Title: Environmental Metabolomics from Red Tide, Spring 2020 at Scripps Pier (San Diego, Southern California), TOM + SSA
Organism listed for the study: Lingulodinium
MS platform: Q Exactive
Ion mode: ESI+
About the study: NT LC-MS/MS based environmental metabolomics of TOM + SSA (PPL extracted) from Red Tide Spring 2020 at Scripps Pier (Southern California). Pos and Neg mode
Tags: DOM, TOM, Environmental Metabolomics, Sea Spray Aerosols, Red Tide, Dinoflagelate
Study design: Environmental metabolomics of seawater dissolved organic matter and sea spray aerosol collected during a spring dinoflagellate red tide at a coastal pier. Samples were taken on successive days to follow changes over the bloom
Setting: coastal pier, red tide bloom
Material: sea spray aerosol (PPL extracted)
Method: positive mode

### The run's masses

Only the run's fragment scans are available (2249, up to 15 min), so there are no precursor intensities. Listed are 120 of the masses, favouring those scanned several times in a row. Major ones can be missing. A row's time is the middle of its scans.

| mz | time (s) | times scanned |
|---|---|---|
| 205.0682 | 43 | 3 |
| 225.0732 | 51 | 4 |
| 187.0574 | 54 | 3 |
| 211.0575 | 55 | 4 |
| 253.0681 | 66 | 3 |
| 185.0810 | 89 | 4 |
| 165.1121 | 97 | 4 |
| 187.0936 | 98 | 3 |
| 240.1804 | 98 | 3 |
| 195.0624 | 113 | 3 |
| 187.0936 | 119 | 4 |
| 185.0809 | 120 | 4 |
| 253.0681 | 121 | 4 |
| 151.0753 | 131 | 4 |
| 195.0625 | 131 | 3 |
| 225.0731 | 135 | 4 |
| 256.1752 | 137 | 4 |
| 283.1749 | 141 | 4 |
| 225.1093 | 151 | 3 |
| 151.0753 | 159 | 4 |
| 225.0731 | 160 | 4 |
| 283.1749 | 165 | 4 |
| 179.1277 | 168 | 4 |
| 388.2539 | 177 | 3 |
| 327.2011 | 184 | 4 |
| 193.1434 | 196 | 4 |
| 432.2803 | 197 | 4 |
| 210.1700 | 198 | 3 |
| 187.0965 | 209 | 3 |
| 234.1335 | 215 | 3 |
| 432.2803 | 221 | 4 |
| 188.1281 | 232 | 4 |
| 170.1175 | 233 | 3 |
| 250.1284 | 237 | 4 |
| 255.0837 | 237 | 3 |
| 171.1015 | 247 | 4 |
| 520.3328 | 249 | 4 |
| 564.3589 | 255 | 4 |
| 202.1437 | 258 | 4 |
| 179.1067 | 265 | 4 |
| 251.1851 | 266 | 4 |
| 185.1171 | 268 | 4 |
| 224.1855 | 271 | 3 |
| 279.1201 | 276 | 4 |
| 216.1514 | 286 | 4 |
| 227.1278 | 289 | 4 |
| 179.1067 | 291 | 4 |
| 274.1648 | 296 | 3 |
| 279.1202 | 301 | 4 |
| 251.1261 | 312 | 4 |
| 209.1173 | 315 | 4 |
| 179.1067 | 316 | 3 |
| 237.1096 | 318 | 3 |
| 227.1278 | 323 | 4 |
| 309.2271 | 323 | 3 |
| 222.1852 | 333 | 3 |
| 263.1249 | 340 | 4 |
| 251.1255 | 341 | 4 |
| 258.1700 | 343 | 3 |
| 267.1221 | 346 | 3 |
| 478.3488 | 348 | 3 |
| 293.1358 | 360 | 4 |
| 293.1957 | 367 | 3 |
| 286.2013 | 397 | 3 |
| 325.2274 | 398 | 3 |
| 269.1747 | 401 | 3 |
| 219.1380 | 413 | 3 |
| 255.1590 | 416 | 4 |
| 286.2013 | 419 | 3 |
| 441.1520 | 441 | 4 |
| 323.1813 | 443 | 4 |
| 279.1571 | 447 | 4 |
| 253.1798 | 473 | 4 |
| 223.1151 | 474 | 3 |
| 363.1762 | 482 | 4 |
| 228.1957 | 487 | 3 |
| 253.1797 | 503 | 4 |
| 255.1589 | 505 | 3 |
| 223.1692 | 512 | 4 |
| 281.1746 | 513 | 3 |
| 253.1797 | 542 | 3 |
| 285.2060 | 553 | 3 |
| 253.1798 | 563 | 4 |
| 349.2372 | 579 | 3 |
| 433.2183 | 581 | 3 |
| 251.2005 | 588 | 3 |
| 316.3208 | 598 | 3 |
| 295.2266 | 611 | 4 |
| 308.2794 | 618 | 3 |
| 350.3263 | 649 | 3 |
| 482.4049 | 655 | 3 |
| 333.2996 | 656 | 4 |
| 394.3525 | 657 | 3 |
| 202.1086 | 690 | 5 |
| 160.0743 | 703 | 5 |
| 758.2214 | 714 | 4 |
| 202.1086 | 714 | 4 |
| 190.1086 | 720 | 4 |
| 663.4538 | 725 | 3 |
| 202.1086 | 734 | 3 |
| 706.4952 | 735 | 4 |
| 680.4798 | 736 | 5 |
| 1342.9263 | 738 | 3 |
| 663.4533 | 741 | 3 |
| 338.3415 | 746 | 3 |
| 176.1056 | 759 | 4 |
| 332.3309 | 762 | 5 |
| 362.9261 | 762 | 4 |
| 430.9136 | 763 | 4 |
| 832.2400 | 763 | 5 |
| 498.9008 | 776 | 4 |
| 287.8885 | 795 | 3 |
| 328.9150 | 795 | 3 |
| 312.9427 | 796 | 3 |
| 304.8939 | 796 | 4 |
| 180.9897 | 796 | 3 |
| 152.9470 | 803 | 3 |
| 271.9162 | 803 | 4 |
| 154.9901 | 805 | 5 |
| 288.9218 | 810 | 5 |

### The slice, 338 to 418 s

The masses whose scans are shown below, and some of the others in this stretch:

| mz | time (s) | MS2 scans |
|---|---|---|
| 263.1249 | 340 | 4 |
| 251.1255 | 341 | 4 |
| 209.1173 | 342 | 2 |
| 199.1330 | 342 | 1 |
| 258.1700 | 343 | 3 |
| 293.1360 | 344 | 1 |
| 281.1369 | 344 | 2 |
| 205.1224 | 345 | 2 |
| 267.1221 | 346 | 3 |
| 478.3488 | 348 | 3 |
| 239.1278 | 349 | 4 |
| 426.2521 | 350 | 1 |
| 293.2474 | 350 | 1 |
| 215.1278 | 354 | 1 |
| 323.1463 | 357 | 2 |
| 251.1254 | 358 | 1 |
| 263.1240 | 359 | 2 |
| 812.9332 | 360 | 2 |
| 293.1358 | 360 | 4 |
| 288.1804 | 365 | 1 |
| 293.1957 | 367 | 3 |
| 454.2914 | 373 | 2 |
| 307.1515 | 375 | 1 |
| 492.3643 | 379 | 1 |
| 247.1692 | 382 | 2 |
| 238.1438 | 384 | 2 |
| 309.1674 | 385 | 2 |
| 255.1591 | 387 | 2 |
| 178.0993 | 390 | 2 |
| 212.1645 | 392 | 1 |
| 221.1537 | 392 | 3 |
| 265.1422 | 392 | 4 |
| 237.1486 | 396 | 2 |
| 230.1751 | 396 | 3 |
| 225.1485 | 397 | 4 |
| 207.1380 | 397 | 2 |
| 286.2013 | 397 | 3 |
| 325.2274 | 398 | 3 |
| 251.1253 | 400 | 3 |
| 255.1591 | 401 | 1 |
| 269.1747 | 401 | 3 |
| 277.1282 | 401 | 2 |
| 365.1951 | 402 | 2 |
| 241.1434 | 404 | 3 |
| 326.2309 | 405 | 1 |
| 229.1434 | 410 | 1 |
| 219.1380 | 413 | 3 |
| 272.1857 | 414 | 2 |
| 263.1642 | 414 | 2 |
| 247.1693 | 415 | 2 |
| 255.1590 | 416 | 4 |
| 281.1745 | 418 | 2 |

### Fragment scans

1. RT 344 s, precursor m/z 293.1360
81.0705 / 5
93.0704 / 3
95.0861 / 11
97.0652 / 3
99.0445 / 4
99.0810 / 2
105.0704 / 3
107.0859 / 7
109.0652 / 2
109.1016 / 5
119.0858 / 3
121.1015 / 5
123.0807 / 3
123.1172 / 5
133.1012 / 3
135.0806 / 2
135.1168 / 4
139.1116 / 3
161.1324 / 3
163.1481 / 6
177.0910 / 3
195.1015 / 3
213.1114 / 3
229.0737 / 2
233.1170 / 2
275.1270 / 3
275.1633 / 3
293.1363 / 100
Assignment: C14H22NaO5+; most likely C14H22O5 as [M+Na]+. No structure assigned.
Peaks:
- 81.0705 C6H9+
- 93.0704 C7H9+
- 95.0861 C7H11+
- 97.0652 C6H9O+
- 99.0445 C5H7O2+
- 99.0810 C6H11O+
- 105.0704 C8H9+
- 107.0859 C8H11+
- 109.0652 C7H9O+
- 109.1016 C8H13+
- 119.0858 C9H11+
- 123.1172 C9H15+
- 135.1168 C10H15+
- 139.1116 C9H15O+
- 161.1324 C12H17+
- 163.1481 C12H19+
- 177.0910 C11H13O2+
- 195.1015 C11H15O3+ (loss of C3H7NaO2)
- 233.1170 C14H17O3+
- 293.1363 precursor

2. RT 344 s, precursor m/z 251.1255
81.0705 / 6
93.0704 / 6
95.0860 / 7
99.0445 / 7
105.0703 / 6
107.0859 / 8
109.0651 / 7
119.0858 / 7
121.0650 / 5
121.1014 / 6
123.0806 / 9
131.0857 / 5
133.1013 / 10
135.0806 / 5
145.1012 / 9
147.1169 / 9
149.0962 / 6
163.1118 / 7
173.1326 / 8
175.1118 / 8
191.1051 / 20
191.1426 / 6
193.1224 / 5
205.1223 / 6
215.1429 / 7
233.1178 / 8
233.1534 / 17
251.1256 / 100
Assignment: C12H20NaO4+; most likely C12H20O4 as [M+Na]+. No structure assigned.
Peaks:
- 81.0705 C6H9+
- 93.0704 C7H9+
- 95.0860 C7H11+
- 99.0445 C5H7O2+
- 105.0703 C8H9+
- 107.0859 C8H11+
- 109.0651 C7H9O+
- 119.0858 C9H11+
- 121.0650 C8H9O+
- 131.0857 C10H11+
- 145.1012 C11H13+
- 147.1169 C11H15+
- 149.0962 C10H13O+
- 163.1118 C11H15O+
- 175.1118 C12H15O+
- 191.1051 C10H16NaO2+ (loss of C2H4O2)
- 193.1224 C12H17O2+
- 251.1256 precursor

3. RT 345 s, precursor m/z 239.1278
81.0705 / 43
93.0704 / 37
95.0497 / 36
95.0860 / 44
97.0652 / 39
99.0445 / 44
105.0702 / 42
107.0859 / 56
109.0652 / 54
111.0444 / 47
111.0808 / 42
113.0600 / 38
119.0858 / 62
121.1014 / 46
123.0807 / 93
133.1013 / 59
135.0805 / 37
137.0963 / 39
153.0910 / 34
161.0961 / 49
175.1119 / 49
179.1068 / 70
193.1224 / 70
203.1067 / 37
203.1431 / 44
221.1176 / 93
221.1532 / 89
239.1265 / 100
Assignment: Precursor loses H2O to 221.1176, CH2O2 to 193.1224, C2H4O2 to 179.1068, C5H8O4 to 107.0859. Small ions: 161.0961 C11H13O+, 137.0963 C9H13O+, 119.0858 C9H11+, 113.0600 C6H9O2+, 111.0808 C7H11O+, 111.0444 C6H7O2+, 109.0652 C7H9O+, 107.0859 C8H11+, 105.0702 C8H9+, 99.0445 C5H7O2+, 97.0652 C6H9O+, 95.0860 C7H11+, 95.0497 C6H7O+, 93.0704 C7H9+, 81.0705 C6H9+.

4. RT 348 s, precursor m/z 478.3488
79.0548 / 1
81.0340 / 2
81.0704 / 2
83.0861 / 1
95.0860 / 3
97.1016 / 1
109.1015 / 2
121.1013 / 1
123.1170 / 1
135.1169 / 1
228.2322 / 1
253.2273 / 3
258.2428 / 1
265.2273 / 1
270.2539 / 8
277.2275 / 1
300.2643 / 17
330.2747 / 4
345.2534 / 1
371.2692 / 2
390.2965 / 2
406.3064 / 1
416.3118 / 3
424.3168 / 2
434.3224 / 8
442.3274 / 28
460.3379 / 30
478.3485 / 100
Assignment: Ranked ion formulas (unconfirmed): C23H48N3O7+ 0.33. Small ions: 109.1015 C8H13+, 95.0860 C7H11+, 81.0704 C6H9+, 81.0340 C5H5O+.

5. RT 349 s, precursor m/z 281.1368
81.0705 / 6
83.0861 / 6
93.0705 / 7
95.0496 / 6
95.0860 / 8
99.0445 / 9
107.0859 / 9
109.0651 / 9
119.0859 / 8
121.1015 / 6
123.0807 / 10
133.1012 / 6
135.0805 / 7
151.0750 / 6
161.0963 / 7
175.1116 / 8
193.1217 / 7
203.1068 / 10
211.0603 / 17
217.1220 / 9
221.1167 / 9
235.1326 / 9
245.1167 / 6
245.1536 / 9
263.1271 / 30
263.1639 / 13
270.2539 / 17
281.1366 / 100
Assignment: Precursor loses H2O to 263.1271, CH2O2 to 235.1326, C2H4O2 to 221.1167, CH2O2 + H2O to 217.1220. Small ions: 119.0859 C9H11+, 109.0651 C7H9O+, 107.0859 C8H11+, 99.0445 C5H7O2+, 95.0860 C7H11+, 95.0496 C6H7O+, 93.0705 C7H9+, 83.0861 C6H11+, 81.0705 C6H9+.

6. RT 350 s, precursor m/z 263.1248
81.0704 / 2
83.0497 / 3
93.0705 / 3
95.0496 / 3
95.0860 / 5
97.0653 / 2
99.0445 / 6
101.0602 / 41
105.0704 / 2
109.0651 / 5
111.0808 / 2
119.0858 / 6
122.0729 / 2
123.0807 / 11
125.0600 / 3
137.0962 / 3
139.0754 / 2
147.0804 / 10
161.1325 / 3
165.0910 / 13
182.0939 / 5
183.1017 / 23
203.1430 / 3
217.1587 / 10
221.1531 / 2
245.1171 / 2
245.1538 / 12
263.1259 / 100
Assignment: Tentative composition C13H20NaO4+. Another ion of the same compound would help confirm this.
Peaks:
- 81.0704 C6H9+
- 83.0497 C5H7O+
- 93.0705 C7H9+
- 95.0496 C6H7O+
- 95.0860 C7H11+
- 97.0653 C6H9O+
- 99.0445 C5H7O2+
- 101.0602 C5H9O2+
- 105.0704 C8H9+
- 109.0651 C7H9O+
- 111.0808 C7H11O+
- 119.0858 C9H11+
- 125.0600 C7H9O2+
- 137.0962 C9H13O+
- 139.0754 C8H11O2+
- 147.0804 C10H11O+
- 161.1325 C12H17+
- 165.0910 C10H13O2+ (loss of C3H7NaO2)
- 182.0939 C10H14O3+•
- 183.1017 C10H15O3+ (loss of C3H5NaO)
- 263.1259 precursor

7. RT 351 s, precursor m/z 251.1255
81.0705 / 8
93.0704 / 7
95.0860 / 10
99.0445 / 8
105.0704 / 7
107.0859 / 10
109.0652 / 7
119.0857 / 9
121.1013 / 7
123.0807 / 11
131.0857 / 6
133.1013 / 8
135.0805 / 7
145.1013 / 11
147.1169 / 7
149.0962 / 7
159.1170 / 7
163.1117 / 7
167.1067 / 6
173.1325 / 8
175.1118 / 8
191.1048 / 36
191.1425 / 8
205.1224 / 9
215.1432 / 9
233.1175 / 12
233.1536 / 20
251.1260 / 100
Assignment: C12H20NaO4+; most likely C12H20O4 as [M+Na]+. No structure assigned.
Peaks:
- 81.0705 C6H9+
- 93.0704 C7H9+
- 95.0860 C7H11+
- 99.0445 C5H7O2+
- 105.0704 C8H9+
- 107.0859 C8H11+
- 109.0652 C7H9O+
- 119.0857 C9H11+
- 131.0857 C10H11+
- 145.1013 C11H13+
- 147.1169 C11H15+
- 149.0962 C10H13O+
- 159.1170 C12H15+
- 163.1117 C11H15O+
- 167.1067 C10H15O2+ (loss of C2H5NaO2)
- 175.1118 C12H15O+
- 191.1048 C10H16NaO2+ (loss of C2H4O2)
- 251.1260 precursor

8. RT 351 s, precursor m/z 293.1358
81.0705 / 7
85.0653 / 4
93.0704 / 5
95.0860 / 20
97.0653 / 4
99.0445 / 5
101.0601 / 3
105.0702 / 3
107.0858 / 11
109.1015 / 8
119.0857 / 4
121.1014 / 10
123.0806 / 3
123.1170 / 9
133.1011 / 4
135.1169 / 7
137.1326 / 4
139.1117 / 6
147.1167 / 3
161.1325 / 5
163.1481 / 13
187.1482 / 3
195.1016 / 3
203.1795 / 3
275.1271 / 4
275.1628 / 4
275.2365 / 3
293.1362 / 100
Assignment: C14H22NaO5+; most likely C14H22O5 as [M+Na]+. No structure assigned.
Peaks:
- 81.0705 C6H9+
- 85.0653 C5H9O+
- 93.0704 C7H9+
- 95.0860 C7H11+
- 97.0653 C6H9O+
- 99.0445 C5H7O2+
- 101.0601 C5H9O2+
- 105.0702 C8H9+
- 107.0858 C8H11+
- 109.1015 C8H13+
- 119.0857 C9H11+
- 123.1170 C9H15+
- 135.1169 C10H15+
- 137.1326 C10H17+
- 139.1117 C9H15O+
- 147.1167 C11H15+
- 161.1325 C12H17+
- 163.1481 C12H19+
- 195.1016 C11H15O3+ (loss of C3H7NaO2)
- 293.1362 precursor

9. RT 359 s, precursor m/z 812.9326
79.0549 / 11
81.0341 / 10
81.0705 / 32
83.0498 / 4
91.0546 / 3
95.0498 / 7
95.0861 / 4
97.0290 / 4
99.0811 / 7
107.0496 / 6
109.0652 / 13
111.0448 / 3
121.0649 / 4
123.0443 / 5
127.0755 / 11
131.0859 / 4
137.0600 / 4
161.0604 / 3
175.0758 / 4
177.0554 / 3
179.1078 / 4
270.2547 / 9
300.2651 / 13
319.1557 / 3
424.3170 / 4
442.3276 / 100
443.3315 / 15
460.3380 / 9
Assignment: Small ions: 127.0755 C7H11O2+, 123.0443 C7H7O2+, 109.0652 C7H9O+, 107.0496 C7H7O+, 95.0498 C6H7O+, 81.0705 C6H9+.

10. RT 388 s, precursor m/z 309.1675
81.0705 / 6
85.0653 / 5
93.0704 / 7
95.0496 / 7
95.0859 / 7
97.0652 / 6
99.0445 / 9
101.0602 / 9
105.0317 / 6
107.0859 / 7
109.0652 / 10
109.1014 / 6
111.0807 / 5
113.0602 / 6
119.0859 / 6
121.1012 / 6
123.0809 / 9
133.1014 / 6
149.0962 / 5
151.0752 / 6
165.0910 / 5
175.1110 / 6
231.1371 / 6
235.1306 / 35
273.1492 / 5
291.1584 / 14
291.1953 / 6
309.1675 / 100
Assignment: Tentative composition C15H26NaO5+.
Peaks:
- 81.0705 C6H9+
- 85.0653 C5H9O+
- 93.0704 C7H9+
- 95.0496 C6H7O+
- 95.0859 C7H11+
- 97.0652 C6H9O+
- 99.0445 C5H7O2+
- 101.0602 C5H9O2+
- 105.0317 C5H6NaO+
- 107.0859 C8H11+
- 109.0652 C7H9O+
- 109.1014 C8H13+
- 111.0807 C7H11O+
- 113.0602 C6H9O2+
- 119.0859 C9H11+
- 149.0962 C10H13O+
- 151.0752 C9H11O2+
- 165.0910 C10H13O2+
- 235.1306 C12H20NaO3+ (loss of C3H6O2)
- 309.1675 precursor

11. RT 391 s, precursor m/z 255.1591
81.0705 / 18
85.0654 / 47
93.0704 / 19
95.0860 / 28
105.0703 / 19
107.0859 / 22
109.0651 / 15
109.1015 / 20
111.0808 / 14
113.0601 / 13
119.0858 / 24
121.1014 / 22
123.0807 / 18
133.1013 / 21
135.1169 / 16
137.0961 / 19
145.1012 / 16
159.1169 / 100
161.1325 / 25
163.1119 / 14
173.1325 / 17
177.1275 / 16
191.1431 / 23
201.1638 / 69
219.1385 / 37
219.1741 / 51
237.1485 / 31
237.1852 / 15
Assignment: C14H23O4+; most likely C14H22O4 as [M+H]+. No structure assigned.
Peaks:
- 81.0705 C6H9+
- 85.0654 C5H9O+
- 93.0704 C7H9+
- 95.0860 C7H11+
- 105.0703 C8H9+
- 107.0859 C8H11+
- 109.0651 C7H9O+
- 109.1015 C8H13+
- 111.0808 C7H11O+
- 113.0601 C6H9O2+
- 119.0858 C9H11+
- 135.1169 C10H15+
- 137.0961 C9H13O+
- 145.1012 C11H13+
- 159.1169 C12H15+
- 161.1325 C12H17+ (loss of C2H6O4)
- 163.1119 C11H15O+ (loss of C3H8O3)
- 173.1325 C13H17+
- 177.1275 C12H17O+ (loss of C2H6O3)
- 191.1431 C13H19O+ (loss of CH2O2 + H2O)
- 219.1385 C14H19O2+ (loss of 2 H2O)
- 237.1485 C14H21O3+ (loss of H2O)

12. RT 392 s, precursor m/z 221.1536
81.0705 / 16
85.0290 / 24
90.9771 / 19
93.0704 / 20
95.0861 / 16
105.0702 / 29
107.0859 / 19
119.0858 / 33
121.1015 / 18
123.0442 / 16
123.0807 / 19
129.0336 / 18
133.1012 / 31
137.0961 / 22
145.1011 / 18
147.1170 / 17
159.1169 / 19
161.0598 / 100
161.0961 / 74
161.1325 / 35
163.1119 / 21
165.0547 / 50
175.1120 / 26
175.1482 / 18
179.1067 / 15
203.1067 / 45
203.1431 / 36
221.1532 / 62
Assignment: C14H21O2+; most likely C14H20O2 as [M+H]+. No structure assigned.
Peaks:
- 81.0705 C6H9+
- 85.0290 C4H5O2+
- 93.0704 C7H9+
- 95.0861 C7H11+
- 105.0702 C8H9+
- 107.0859 C8H11+
- 119.0858 C9H11+
- 123.0442 C7H7O2+ (loss of C7H14)
- 137.0961 C9H13O+ (loss of C5H8O)
- 145.1011 C11H13+ (loss of C3H8O2)
- 147.1170 C11H15+ (loss of C3H6O2)
- 159.1169 C12H15+ (loss of C2H6O2)
- 161.0961 C11H13O+ (loss of C3H8O)
- 161.1325 C12H17+ (loss of C2H4O2)
- 163.1119 C11H15O+ (loss of C3H6O)
- 175.1120 C12H15O+ (loss of C2H6O)
- 175.1482 C13H19+ (loss of CH2O2)
- 179.1067 C11H15O2+ (loss of C3H6)
- 203.1431 C14H19O+ (loss of H2O)
- 221.1532 precursor

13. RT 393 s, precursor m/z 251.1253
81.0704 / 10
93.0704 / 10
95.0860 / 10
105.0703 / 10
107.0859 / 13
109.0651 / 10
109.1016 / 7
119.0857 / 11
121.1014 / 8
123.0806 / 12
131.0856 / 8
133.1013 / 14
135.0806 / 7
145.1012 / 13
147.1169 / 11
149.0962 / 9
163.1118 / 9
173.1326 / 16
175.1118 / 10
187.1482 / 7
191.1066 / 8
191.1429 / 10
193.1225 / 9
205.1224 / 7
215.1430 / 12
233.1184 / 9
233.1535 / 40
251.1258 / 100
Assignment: C12H20NaO4+; most likely C12H20O4 as [M+Na]+. No structure assigned.
Peaks:
- 81.0704 C6H9+
- 93.0704 C7H9+
- 95.0860 C7H11+
- 105.0703 C8H9+
- 107.0859 C8H11+
- 109.0651 C7H9O+
- 109.1016 C8H13+
- 119.0857 C9H11+
- 131.0856 C10H11+
- 145.1012 C11H13+
- 147.1169 C11H15+
- 149.0962 C10H13O+
- 163.1118 C11H15O+
- 175.1118 C12H15O+
- 191.1066 C12H15O2+
- 193.1225 C12H17O2+
- 251.1258 precursor

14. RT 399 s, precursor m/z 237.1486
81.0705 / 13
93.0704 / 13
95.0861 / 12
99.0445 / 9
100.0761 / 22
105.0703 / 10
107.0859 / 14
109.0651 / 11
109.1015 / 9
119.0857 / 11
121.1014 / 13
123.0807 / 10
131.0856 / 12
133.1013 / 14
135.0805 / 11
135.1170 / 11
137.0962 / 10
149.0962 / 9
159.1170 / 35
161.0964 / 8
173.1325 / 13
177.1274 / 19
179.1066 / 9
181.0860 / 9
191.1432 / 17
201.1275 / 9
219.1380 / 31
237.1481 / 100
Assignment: C14H21O3+; most likely C14H20O3 as [M+H]+. No structure assigned.
Ranked candidates for C14H20O3 [M+H]+:
- CC(=O)C=C(C)C12OOC(C=C1C)CC2(C)C, p=0.10
- none of these, p=0.90
Peaks:
- 81.0705 C6H9+
- 93.0704 C7H9+
- 95.0861 C7H11+
- 99.0445 C5H7O2+
- 105.0703 C8H9+
- 107.0859 C8H11+
- 109.0651 C7H9O+
- 109.1015 C8H13+
- 119.0857 C9H11+
- 131.0856 C10H11+
- 135.1170 C10H15+
- 137.0962 C9H13O+
- 149.0962 C10H13O+ (loss of C4H8O2)
- 159.1170 C12H15+ (loss of C2H6O3)
- 161.0964 C11H13O+ (loss of C3H8O2)
- 173.1325 C13H17+ (loss of CH2O2 + H2O)
- 177.1274 C12H17O+ (loss of C2H4O2)
- 179.1066 C11H15O2+ (loss of C3H6O)
- 181.0860 C10H13O3+ (loss of C4H8)
- 191.1432 C13H19O+ (loss of CH2O2)
- 201.1275 C14H17O+ (loss of 2 H2O)
- 219.1380 C14H19O2+ (loss of H2O)
- 237.1481 precursor

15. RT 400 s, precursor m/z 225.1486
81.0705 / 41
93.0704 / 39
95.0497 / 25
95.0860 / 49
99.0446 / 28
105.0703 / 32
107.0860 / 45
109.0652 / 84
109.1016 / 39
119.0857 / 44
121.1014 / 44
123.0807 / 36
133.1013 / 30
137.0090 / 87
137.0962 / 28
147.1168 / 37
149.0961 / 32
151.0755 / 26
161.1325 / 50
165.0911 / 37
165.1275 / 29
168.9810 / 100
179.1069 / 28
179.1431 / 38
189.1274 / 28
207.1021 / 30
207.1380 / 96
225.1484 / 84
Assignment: C13H21O3+; most likely C13H20O3 as [M+H]+. No structure assigned.
Peaks:
- 81.0705 C6H9+
- 93.0704 C7H9+
- 95.0497 C6H7O+
- 95.0860 C7H11+
- 99.0446 C5H7O2+
- 105.0703 C8H9+
- 107.0860 C8H11+
- 109.0652 C7H9O+
- 109.1016 C8H13+
- 119.0857 C9H11+
- 137.0962 C9H13O+ (loss of C4H8O2)
- 147.1168 C11H15+ (loss of C2H6O3)
- 149.0961 C10H13O+ (loss of C3H8O2)
- 151.0755 C9H11O2+ (loss of C4H10O)
- 161.1325 C12H17+ (loss of CH2O2 + H2O)
- 165.0911 C10H13O2+ (loss of C3H8O)
- 165.1275 C11H17O+ (loss of C2H4O2)
- 179.1069 C11H15O2+ (loss of C2H6O)
- 179.1431 C12H19O+ (loss of CH2O2)
- 189.1274 C13H17O+ (loss of 2 H2O)
- 207.1380 C13H19O2+ (loss of H2O)
- 225.1484 precursor

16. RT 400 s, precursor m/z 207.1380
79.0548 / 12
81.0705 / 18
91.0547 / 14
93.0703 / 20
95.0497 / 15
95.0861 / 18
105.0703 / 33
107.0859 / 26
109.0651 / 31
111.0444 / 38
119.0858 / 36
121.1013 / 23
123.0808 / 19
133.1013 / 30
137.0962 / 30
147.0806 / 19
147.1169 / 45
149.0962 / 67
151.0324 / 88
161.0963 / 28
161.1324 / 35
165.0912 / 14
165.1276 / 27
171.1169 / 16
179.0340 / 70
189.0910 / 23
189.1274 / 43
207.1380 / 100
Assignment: The ion is C13H19O2+.
Peaks:
- 79.0548 C6H7+
- 81.0705 C6H9+
- 91.0547 C7H7+
- 93.0703 C7H9+
- 95.0497 C6H7O+
- 95.0861 C7H11+
- 105.0703 C8H9+
- 107.0859 C8H11+
- 109.0651 C7H9O+ (loss of C6H10O)
- 111.0444 C6H7O2+ (loss of C7H12)
- 119.0858 C9H11+ (loss of C4H8O2)
- 137.0962 C9H13O+ (loss of C4H6O)
- 147.0806 C10H11O+ (loss of C3H8O)
- 147.1169 C11H15+ (loss of C2H4O2)
- 149.0962 C10H13O+ (loss of C3H6O)
- 161.0963 C11H13O+ (loss of C2H6O)
- 161.1324 C12H17+ (loss of CH2O2)
- 165.0912 C10H13O2+ (loss of C3H6)
- 165.1276 C11H17O+ (loss of C2H2O)
- 171.1169 C13H15+ (loss of 2 H2O)
- 189.1274 C13H17O+ (loss of H2O)
- 207.1380 precursor

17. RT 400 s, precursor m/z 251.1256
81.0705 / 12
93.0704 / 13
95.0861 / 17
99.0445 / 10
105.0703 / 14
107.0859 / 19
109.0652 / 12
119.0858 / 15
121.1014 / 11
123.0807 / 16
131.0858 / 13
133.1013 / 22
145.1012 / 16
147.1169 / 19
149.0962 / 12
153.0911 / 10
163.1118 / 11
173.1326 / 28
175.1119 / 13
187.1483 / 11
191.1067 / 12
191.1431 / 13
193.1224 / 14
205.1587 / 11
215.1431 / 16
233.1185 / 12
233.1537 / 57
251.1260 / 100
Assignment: C12H20NaO4+; most likely C12H20O4 as [M+Na]+. No structure assigned.
Peaks:
- 81.0705 C6H9+
- 93.0704 C7H9+
- 95.0861 C7H11+
- 99.0445 C5H7O2+
- 105.0703 C8H9+
- 107.0859 C8H11+
- 109.0652 C7H9O+
- 119.0858 C9H11+
- 131.0858 C10H11+
- 145.1012 C11H13+
- 147.1169 C11H15+
- 149.0962 C10H13O+
- 153.0911 C9H13O2+ (loss of C3H7NaO2)
- 163.1118 C11H15O+
- 175.1119 C12H15O+
- 191.1067 C12H15O2+
- 193.1224 C12H17O2+
- 251.1260 precursor

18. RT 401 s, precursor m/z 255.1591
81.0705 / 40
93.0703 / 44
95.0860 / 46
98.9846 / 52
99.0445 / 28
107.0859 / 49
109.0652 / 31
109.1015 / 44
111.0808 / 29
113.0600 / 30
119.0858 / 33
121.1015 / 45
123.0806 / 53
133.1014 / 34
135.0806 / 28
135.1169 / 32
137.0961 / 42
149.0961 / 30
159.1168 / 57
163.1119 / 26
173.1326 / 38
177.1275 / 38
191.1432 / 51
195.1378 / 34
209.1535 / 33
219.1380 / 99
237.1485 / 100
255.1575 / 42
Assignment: C14H23O4+; most likely C14H22O4 as [M+H]+. No structure assigned.
Peaks:
- 81.0705 C6H9+
- 93.0703 C7H9+
- 95.0860 C7H11+
- 99.0445 C5H7O2+
- 107.0859 C8H11+
- 109.0652 C7H9O+
- 109.1015 C8H13+
- 111.0808 C7H11O+
- 113.0600 C6H9O2+
- 119.0858 C9H11+
- 135.1169 C10H15+
- 137.0961 C9H13O+
- 149.0961 C10H13O+
- 159.1168 C12H15+
- 163.1119 C11H15O+ (loss of C3H8O3)
- 173.1326 C13H17+
- 177.1275 C12H17O+ (loss of C2H6O3)
- 191.1432 C13H19O+ (loss of CH2O2 + H2O)
- 195.1378 C12H19O2+ (loss of C2H4O2)
- 209.1535 C13H21O2+ (loss of CH2O2)
- 219.1380 C14H19O2+ (loss of 2 H2O)
- 237.1485 C14H21O3+ (loss of H2O)
- 255.1575 precursor

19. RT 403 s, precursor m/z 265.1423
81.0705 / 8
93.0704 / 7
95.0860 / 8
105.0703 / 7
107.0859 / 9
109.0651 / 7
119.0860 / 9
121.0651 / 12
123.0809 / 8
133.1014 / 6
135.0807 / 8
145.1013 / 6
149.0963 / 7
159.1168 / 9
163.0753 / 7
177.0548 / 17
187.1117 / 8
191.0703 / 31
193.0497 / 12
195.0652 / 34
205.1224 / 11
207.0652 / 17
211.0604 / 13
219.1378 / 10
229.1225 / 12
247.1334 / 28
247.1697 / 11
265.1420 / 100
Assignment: Ranked ion formulas (unconfirmed): C10H22ClN4O2+ 0.15. Precursor loses H2O to 247.1334, 2 H2O to 229.1225, CH2O2 to 219.1378, C2H4O2 to 205.1224. Small ions: 159.1168 C12H15+, 149.0963 C10H13O+, 145.1013 C11H13+, 121.0651 C8H9O+, 119.0860 C9H11+, 109.0651 C7H9O+, 107.0859 C8H11+, 105.0703 C8H9+, 95.0860 C7H11+, 93.0704 C7H9+, 81.0705 C6H9+.

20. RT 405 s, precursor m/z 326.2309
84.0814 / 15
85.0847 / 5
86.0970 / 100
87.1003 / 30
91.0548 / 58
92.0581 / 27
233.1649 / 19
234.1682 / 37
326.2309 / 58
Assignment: Likely Denatonium, CC[N+](CC)(CC(=O)Nc1c(C)cccc1C)Cc1ccccc1 (C21H29N2O, [M]+). The selected precursor is its M+1 isotope peak.

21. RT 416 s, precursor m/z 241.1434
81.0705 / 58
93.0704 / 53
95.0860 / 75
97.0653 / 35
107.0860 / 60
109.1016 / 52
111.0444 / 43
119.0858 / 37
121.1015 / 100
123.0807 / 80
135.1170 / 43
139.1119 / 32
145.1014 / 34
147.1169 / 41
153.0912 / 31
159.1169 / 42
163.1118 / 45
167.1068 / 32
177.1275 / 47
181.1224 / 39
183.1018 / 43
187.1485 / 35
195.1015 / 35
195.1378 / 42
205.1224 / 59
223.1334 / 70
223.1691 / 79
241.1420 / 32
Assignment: C13H21O4+; most likely C13H20O4 as [M+H]+. No structure assigned.
Peaks:
- 81.0705 C6H9+
- 93.0704 C7H9+
- 95.0860 C7H11+
- 97.0653 C6H9O+
- 107.0860 C8H11+
- 109.1016 C8H13+
- 111.0444 C6H7O2+
- 119.0858 C9H11+
- 135.1170 C10H15+
- 139.1119 C9H15O+
- 145.1014 C11H13+
- 147.1169 C11H15+ (loss of C2H6O4)
- 153.0912 C9H13O2+ (loss of C4H8O2)
- 159.1169 C12H15+
- 163.1118 C11H15O+ (loss of C2H6O3)
- 167.1068 C10H15O2+ (loss of C3H6O2)
- 177.1275 C12H17O+ (loss of CH2O2 + H2O)
- 181.1224 C11H17O2+ (loss of C2H4O2)
- 183.1018 C10H15O3+ (loss of C3H6O)
- 195.1015 C11H15O3+ (loss of C2H6O)
- 195.1378 C12H19O2+ (loss of CH2O2)
- 205.1224 C13H17O2+ (loss of 2 H2O)
- 223.1334 C13H19O3+ (loss of H2O)
- 241.1420 precursor

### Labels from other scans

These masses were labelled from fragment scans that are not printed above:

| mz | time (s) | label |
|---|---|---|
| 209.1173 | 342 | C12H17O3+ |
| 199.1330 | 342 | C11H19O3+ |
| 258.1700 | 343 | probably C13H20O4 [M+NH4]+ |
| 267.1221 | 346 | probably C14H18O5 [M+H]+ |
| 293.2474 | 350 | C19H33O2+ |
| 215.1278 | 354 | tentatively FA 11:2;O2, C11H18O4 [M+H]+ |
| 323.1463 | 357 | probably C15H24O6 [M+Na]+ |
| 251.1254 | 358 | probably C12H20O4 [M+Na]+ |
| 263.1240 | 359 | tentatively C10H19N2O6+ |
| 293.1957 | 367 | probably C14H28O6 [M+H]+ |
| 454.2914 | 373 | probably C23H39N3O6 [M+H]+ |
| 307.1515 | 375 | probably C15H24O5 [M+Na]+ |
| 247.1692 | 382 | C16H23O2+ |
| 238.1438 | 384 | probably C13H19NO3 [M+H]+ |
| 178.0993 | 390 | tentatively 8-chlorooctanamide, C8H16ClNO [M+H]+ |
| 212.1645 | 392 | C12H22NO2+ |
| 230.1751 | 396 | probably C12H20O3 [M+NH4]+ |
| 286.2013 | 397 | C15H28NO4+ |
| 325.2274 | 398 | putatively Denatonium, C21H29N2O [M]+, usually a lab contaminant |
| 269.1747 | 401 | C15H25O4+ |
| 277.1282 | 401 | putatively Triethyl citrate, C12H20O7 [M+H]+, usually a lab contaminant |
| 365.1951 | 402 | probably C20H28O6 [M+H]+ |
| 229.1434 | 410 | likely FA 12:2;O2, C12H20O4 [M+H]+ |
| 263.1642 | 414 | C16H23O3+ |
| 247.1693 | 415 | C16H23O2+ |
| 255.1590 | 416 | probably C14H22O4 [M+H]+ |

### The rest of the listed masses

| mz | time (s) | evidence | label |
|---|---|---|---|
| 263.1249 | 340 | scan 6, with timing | probably [M+Na]+ of the molecule that gives 258.1700 (C13H20O4) |
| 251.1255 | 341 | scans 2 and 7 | probably C12H20O4 [M+Na]+ |
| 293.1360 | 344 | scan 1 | probably C14H22O5 [M+Na]+ |
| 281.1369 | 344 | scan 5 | unknown |
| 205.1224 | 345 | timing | probably [M+H-2H2O]+ of the molecule that gives 258.1700 (C13H20O4) |
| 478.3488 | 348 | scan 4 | unknown |
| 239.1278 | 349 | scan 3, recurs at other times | unknown (perhaps background, or a peak's tail) |
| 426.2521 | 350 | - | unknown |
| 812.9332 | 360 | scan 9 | unknown |
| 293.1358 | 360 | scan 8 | probably C14H22O5 [M+Na]+ |
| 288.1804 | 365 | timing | probably [M+NH4]+ of the molecule that gives 293.1358 (C14H22O5) |
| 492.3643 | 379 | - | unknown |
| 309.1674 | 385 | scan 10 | tentatively C15H26NaO5+ |
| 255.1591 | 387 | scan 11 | probably C14H22O4 [M+H]+ |
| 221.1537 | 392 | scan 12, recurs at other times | probably C14H20O2 [M+H]+ (perhaps background, or a peak's tail) |
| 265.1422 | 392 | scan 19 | unknown |
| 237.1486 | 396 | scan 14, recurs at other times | probably C14H20O3 [M+H]+ (perhaps background, or a peak's tail) |
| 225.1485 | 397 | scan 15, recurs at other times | probably C13H20O3 [M+H]+ (perhaps background, or a peak's tail) |
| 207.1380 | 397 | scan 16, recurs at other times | C13H19O2+ (perhaps background, or a peak's tail) |
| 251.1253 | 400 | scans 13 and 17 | probably C12H20O4 [M+Na]+ |
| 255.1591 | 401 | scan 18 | probably C14H22O4 [M+H]+ |
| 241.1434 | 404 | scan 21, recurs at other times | probably C13H20O4 [M+H]+ (perhaps background, or a peak's tail) |
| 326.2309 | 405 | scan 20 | perhaps an isotope peak of C21H29N2O+ |
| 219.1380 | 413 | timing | probably [M+H-2H2O]+ of the molecule that gives 255.1590 (C14H22O4) |
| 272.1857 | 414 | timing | probably [M+NH4]+ of the molecule that gives 255.1590 (C14H22O4) |
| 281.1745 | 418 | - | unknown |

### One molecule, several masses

- At 343 s, 3 masses probably come from one molecule, C13H20O4: 258.1700 [M+NH4]+, 263.1249 [M+Na]+ and 205.1224 [M+H-2H2O]+.
- At 360 s, 2 masses probably come from one molecule, C14H22O5: 293.1358 [M+Na]+ and 288.1804 [M+NH4]+.
- At 416 s, 3 masses probably come from one molecule, C14H22O4: 255.1590 [M+H]+, 272.1857 [M+NH4]+ and 219.1380 [M+H-2H2O]+.